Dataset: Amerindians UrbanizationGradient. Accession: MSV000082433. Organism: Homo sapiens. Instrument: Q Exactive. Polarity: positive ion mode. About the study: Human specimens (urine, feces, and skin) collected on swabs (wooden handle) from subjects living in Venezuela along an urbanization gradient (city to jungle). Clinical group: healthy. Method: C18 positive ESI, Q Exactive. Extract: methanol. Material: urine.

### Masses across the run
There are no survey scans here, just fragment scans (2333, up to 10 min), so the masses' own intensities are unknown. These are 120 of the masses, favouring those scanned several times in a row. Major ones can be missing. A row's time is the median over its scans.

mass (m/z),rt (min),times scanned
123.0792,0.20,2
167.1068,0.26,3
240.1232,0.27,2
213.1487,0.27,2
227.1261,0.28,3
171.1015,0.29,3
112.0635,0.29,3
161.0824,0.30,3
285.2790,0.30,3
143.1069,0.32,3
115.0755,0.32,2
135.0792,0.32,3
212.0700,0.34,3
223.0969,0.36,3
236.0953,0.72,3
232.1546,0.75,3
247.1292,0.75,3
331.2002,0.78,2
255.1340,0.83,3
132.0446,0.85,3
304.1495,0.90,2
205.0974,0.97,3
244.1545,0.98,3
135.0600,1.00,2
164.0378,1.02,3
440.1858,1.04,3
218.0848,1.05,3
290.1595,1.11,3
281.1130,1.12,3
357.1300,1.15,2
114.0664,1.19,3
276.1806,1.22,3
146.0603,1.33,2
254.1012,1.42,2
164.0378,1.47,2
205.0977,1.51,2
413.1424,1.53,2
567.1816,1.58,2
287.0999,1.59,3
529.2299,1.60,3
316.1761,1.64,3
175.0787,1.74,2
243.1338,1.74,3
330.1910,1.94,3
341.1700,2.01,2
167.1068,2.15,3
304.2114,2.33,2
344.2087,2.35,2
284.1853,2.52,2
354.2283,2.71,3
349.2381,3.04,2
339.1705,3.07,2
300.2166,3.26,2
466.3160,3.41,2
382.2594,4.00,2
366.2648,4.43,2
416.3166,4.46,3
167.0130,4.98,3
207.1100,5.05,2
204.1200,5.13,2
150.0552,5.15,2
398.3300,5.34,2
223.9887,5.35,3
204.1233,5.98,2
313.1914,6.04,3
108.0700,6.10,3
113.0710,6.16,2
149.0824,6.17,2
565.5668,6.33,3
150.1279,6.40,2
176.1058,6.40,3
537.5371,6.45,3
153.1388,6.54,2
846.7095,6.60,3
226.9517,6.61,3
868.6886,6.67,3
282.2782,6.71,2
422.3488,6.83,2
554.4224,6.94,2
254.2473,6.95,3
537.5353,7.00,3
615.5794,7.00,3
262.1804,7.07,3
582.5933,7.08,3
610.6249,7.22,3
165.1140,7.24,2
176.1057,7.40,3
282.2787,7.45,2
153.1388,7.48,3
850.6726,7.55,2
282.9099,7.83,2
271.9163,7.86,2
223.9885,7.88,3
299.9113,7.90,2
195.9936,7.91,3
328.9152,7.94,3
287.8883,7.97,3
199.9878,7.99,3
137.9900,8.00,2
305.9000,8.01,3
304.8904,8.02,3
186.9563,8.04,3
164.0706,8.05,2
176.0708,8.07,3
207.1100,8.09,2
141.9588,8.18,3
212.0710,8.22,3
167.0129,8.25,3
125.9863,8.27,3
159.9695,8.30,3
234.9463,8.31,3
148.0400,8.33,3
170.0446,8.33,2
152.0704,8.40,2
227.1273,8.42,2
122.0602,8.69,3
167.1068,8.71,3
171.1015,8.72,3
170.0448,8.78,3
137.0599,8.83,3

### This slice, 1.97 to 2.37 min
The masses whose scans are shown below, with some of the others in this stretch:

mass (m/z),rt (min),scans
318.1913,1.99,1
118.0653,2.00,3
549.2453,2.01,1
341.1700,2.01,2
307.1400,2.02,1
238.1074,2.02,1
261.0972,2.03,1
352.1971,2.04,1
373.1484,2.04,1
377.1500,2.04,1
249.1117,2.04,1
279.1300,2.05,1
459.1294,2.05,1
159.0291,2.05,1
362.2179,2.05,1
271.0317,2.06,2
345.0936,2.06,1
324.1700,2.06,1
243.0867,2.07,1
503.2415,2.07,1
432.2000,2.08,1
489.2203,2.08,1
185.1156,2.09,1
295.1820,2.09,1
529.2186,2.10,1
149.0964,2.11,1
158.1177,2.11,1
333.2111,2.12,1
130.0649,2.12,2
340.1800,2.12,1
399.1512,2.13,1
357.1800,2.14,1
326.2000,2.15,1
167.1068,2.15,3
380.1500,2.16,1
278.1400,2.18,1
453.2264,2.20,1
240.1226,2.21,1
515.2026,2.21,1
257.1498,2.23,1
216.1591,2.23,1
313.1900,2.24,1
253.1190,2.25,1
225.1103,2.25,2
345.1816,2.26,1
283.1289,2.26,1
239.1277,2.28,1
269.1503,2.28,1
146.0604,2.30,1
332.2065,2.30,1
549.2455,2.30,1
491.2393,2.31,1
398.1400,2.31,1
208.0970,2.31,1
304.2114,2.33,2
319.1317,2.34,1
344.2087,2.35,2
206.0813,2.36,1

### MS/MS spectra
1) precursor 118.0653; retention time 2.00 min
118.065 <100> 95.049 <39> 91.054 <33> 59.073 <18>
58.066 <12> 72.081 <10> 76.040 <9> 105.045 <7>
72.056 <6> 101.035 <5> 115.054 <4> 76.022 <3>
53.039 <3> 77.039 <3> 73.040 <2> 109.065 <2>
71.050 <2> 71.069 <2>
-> Losses from the precursor: HCN to 91.054. Composition C8H8N+; not identified further.

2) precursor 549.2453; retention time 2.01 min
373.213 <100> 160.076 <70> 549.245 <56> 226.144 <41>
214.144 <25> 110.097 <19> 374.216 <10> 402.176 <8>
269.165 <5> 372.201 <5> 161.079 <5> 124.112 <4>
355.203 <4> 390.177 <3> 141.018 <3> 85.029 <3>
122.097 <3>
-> Losses from the precursor: C6H8O6 to 373.213. Tentative composition C27H37N2O10+. Estimated probability 0.83.

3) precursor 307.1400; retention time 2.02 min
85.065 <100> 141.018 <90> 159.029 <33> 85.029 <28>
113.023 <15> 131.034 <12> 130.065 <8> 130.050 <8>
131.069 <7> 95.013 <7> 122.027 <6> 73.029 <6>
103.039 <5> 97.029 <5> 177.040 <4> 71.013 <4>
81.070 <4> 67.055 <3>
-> By mass alone: 130.065 C9H8N+, 130.050 C5H8NO3+, 113.023 C5H5O3+, 95.013 C5H3O2+, 85.029 C4H5O2+.

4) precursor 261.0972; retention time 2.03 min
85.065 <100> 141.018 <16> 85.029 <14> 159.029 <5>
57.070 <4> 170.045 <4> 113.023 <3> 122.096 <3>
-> Composition C11H17O7+; not identified further. Estimated probability 0.96.

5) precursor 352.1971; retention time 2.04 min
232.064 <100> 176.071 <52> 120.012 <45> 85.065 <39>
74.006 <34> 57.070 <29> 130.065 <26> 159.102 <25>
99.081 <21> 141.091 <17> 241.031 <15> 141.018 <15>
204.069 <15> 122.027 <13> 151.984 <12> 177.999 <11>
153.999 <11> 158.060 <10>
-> By mass alone: 159.102 C8H15O3+, 130.065 C9H8N+, 57.070 C4H9+.

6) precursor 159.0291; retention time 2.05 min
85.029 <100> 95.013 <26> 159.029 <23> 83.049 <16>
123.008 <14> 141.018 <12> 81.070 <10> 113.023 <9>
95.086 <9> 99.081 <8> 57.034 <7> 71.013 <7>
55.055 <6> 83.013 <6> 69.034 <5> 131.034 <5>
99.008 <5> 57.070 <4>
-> Composition C6H7O5+; not identified further. Estimated probability 0.99.

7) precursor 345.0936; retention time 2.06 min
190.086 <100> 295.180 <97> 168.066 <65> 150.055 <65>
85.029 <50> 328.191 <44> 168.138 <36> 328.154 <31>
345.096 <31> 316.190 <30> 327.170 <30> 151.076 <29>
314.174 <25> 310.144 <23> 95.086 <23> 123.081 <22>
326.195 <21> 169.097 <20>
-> By mass alone: 95.086 C7H11+, 85.029 C4H5O2+.

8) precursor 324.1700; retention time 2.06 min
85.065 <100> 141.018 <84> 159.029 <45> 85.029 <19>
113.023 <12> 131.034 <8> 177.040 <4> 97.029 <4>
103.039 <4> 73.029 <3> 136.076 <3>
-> By mass alone: 113.023 C5H5O3+, 85.029 C4H5O2+.

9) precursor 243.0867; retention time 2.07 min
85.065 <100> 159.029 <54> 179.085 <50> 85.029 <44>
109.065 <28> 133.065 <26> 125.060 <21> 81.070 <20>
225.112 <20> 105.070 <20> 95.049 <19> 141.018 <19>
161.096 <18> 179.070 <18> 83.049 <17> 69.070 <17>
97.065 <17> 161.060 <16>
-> Losses from the precursor: CH2O2 + H2O to 179.070. By mass alone: 105.070 C8H9+, 85.029 C4H5O2+, 83.049 C5H7O+, 81.070 C6H9+, 69.070 C5H9+.

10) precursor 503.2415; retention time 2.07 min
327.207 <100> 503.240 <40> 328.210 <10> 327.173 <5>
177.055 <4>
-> Tentative formulas, best first: C23H39N2O8S+ 0.10.

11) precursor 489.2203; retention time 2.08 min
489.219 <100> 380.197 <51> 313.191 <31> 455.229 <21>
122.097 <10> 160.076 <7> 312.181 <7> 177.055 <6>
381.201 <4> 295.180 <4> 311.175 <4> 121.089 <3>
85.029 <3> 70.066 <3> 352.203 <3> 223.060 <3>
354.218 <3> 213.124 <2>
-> By mass alone: 122.097 C8H12N+, 85.029 C4H5O2+, 70.066 C4H8N+.

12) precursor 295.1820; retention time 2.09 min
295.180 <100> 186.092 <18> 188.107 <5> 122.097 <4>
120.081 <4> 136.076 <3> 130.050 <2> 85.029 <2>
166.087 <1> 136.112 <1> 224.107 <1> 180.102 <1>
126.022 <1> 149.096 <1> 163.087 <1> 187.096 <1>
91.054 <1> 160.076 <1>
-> By mass alone: 136.112 C9H14N+, 122.097 C8H12N+, 120.081 C8H10N+, 91.054 C7H7+, 85.029 C4H5O2+.

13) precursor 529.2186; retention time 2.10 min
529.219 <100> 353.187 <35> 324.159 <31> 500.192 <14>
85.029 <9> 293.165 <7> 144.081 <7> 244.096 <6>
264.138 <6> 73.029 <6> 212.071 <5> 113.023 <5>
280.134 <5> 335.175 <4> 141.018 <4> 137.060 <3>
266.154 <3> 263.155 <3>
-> Losses from the precursor: C6H8O6 to 353.187. Tentative composition C27H33N2O9+. Estimated probability 0.57.

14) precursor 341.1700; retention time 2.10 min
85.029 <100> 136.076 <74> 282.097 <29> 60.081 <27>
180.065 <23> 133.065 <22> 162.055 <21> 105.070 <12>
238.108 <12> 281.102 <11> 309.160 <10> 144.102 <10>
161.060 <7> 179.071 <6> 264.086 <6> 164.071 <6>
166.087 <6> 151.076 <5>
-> Losses from the precursor: C3H9N to 282.097. Tentative composition C16H25N2O6+. Estimated probability 0.66.

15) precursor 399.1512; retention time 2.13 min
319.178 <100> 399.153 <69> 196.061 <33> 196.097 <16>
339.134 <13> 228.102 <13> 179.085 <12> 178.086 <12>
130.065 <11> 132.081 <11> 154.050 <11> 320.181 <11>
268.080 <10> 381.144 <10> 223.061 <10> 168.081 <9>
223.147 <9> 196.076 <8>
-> By mass alone: 132.081 C9H10N+, 130.065 C9H8N+.

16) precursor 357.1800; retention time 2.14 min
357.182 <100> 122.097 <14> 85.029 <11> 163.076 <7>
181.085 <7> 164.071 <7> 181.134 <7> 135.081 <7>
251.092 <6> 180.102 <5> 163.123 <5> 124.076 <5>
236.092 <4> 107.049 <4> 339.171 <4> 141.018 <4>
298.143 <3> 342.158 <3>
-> Losses from the precursor: H2O to 339.171. By mass alone: 163.123 C10H15N2+, 122.097 C8H12N+, 85.029 C4H5O2+. Tentative formulas, best first: C20H25N2O4+ 0.41.

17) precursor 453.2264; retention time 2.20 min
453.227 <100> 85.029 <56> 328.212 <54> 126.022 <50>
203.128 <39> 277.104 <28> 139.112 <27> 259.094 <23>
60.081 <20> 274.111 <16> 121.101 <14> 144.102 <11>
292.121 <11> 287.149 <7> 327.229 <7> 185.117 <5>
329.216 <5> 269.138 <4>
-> C19H37N2O8S+; most likely C19H36N2O8S as [M+H]+. No structure assigned. Estimated probability 0.96. Likely class: Fatty Acyls.
Chance of each structure for C19H36N2O8S [M+H]+:
  C[N+](C)(C)CC(CC(=O)[O-])OC(=O)CCCCCCCCC(=O)NCCS(=O)(=O)O (in silico) 0.11
  CCCCCCCC(C(=O)NCCS(=O)(=O)O)C(=O)OC(CC(=O)[O-])C[N+](C)(C)C (in silico) 0.04
  other 0.85

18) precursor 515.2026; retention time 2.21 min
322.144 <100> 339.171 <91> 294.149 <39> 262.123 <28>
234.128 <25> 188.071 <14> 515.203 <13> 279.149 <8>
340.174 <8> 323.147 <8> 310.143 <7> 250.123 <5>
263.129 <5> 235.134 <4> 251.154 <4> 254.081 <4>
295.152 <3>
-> Losses from the precursor: C6H8O6 to 339.171. Tentative formulas, best first: C26H31N2O9+ 0.13.

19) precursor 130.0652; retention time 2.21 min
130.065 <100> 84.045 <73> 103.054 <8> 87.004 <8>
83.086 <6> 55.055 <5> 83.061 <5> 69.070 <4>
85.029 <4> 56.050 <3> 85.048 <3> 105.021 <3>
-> Losses from the precursor: HCN to 103.054. Tentative composition C9H8N+. Possibly formed in the source.

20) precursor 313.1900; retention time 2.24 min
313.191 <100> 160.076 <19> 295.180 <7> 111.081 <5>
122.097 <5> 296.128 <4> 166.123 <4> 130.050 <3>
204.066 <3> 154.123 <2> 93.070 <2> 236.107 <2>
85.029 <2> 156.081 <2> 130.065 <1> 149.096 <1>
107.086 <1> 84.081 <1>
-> Losses from the precursor: H2O to 295.180. By mass alone: 156.081 C11H10N+, 130.065 C9H8N+, 122.097 C8H12N+, 93.070 C7H9+, 85.029 C4H5O2+. Tentative formulas, best first: C19H25N2O2+ 0.58. If right, neutral C19H24N2O2, [M+H]+. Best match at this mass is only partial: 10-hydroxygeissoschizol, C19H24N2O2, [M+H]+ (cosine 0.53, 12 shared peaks).

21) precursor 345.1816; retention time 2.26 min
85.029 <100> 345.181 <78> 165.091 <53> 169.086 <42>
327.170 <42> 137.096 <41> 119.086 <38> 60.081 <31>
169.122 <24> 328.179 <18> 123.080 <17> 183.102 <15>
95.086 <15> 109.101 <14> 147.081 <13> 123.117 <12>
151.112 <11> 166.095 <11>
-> Losses from the precursor: H2O to 327.170. Tentative composition C19H25N2O4+. Estimated probability 0.71.

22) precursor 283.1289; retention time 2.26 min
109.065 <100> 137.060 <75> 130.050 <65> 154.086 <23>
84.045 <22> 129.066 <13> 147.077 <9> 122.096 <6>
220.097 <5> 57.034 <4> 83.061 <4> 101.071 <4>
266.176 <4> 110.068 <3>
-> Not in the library, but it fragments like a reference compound (CC=CC=CC(=O)NC(CCC(N)=O)C(=O)O) offset by +42.0106 = +C2H2O. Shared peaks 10, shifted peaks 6. Likely C13H18N2O5, observed as [M+H]+. Treat the relationship as a lead only.

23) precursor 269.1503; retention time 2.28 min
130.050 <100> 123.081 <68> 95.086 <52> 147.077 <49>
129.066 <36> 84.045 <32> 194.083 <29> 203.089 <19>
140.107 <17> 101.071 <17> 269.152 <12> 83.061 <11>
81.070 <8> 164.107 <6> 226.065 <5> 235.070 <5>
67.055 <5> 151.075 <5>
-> C13H21N2O4+; most likely C13H20N2O4 as [M+H]+. No structure assigned. Estimated probability 0.74. Likely class: Carboxylic acids and derivatives.

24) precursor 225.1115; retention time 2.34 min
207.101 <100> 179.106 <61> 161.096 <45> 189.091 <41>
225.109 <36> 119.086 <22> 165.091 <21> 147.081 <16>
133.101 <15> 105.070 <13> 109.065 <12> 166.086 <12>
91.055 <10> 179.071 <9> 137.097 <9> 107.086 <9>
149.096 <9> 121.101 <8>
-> C12H17O4+; most likely C12H16O4 as [M+H]+. No structure assigned. Estimated probability 0.88.

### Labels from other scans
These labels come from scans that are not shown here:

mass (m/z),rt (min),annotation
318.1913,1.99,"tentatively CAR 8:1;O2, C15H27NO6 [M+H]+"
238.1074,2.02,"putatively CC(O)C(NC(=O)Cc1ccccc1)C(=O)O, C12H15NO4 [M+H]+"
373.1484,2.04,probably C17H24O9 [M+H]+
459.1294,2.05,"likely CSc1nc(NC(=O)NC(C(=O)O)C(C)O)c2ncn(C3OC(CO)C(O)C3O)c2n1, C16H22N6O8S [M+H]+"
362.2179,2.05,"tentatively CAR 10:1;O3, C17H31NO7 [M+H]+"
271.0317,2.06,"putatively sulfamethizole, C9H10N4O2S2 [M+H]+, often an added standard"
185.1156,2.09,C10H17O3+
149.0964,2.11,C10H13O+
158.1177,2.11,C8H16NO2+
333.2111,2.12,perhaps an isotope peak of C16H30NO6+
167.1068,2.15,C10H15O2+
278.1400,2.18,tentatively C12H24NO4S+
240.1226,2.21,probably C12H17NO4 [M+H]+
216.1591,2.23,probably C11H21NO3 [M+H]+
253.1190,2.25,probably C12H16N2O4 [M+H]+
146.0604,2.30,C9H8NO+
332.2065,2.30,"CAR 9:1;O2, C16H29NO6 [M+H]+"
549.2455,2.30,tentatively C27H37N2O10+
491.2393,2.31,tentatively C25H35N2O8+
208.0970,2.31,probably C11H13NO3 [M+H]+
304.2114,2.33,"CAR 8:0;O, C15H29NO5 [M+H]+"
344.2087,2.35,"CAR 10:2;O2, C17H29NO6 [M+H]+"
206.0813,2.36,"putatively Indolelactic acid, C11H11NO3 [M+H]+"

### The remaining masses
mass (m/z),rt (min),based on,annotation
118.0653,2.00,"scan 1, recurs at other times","probably C8H8N+ (perhaps background, or a peak's tail)"
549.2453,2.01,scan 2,tentatively C27H37N2O10+
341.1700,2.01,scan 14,tentatively C16H25N2O6+
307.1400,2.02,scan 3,no label
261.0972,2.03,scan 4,C11H17O7+
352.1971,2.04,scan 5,no label
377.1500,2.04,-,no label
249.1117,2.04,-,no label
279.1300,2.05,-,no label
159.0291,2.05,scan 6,C6H7O5+
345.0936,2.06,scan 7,no label
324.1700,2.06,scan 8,no label
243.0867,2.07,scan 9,no label
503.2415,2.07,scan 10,no label
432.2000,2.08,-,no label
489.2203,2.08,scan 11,no label
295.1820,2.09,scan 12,no label
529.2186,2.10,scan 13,tentatively C27H33N2O9+
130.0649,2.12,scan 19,tentatively C9H8N+
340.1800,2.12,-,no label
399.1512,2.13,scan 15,no label
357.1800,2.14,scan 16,no label
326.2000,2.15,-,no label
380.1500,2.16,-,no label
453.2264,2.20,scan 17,probably C19H36N2O8S [M+H]+
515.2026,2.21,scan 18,no label
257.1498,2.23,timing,probably [M+NH4]+ of the molecule that gives 240.1226 (C12H17NO4)
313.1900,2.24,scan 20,no label
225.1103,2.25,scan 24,probably C12H16O4 [M+H]+
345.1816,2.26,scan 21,tentatively C19H25N2O4+
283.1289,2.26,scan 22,probably C13H18N2O5 [M+H]+
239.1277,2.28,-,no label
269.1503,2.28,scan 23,probably C13H20N2O4 [M+H]+
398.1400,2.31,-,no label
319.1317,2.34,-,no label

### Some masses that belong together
- At 2.21 min, 2 masses probably come from one molecule, C12H17NO4: 240.1226 [M+H]+ and 257.1498 [M+NH4]+.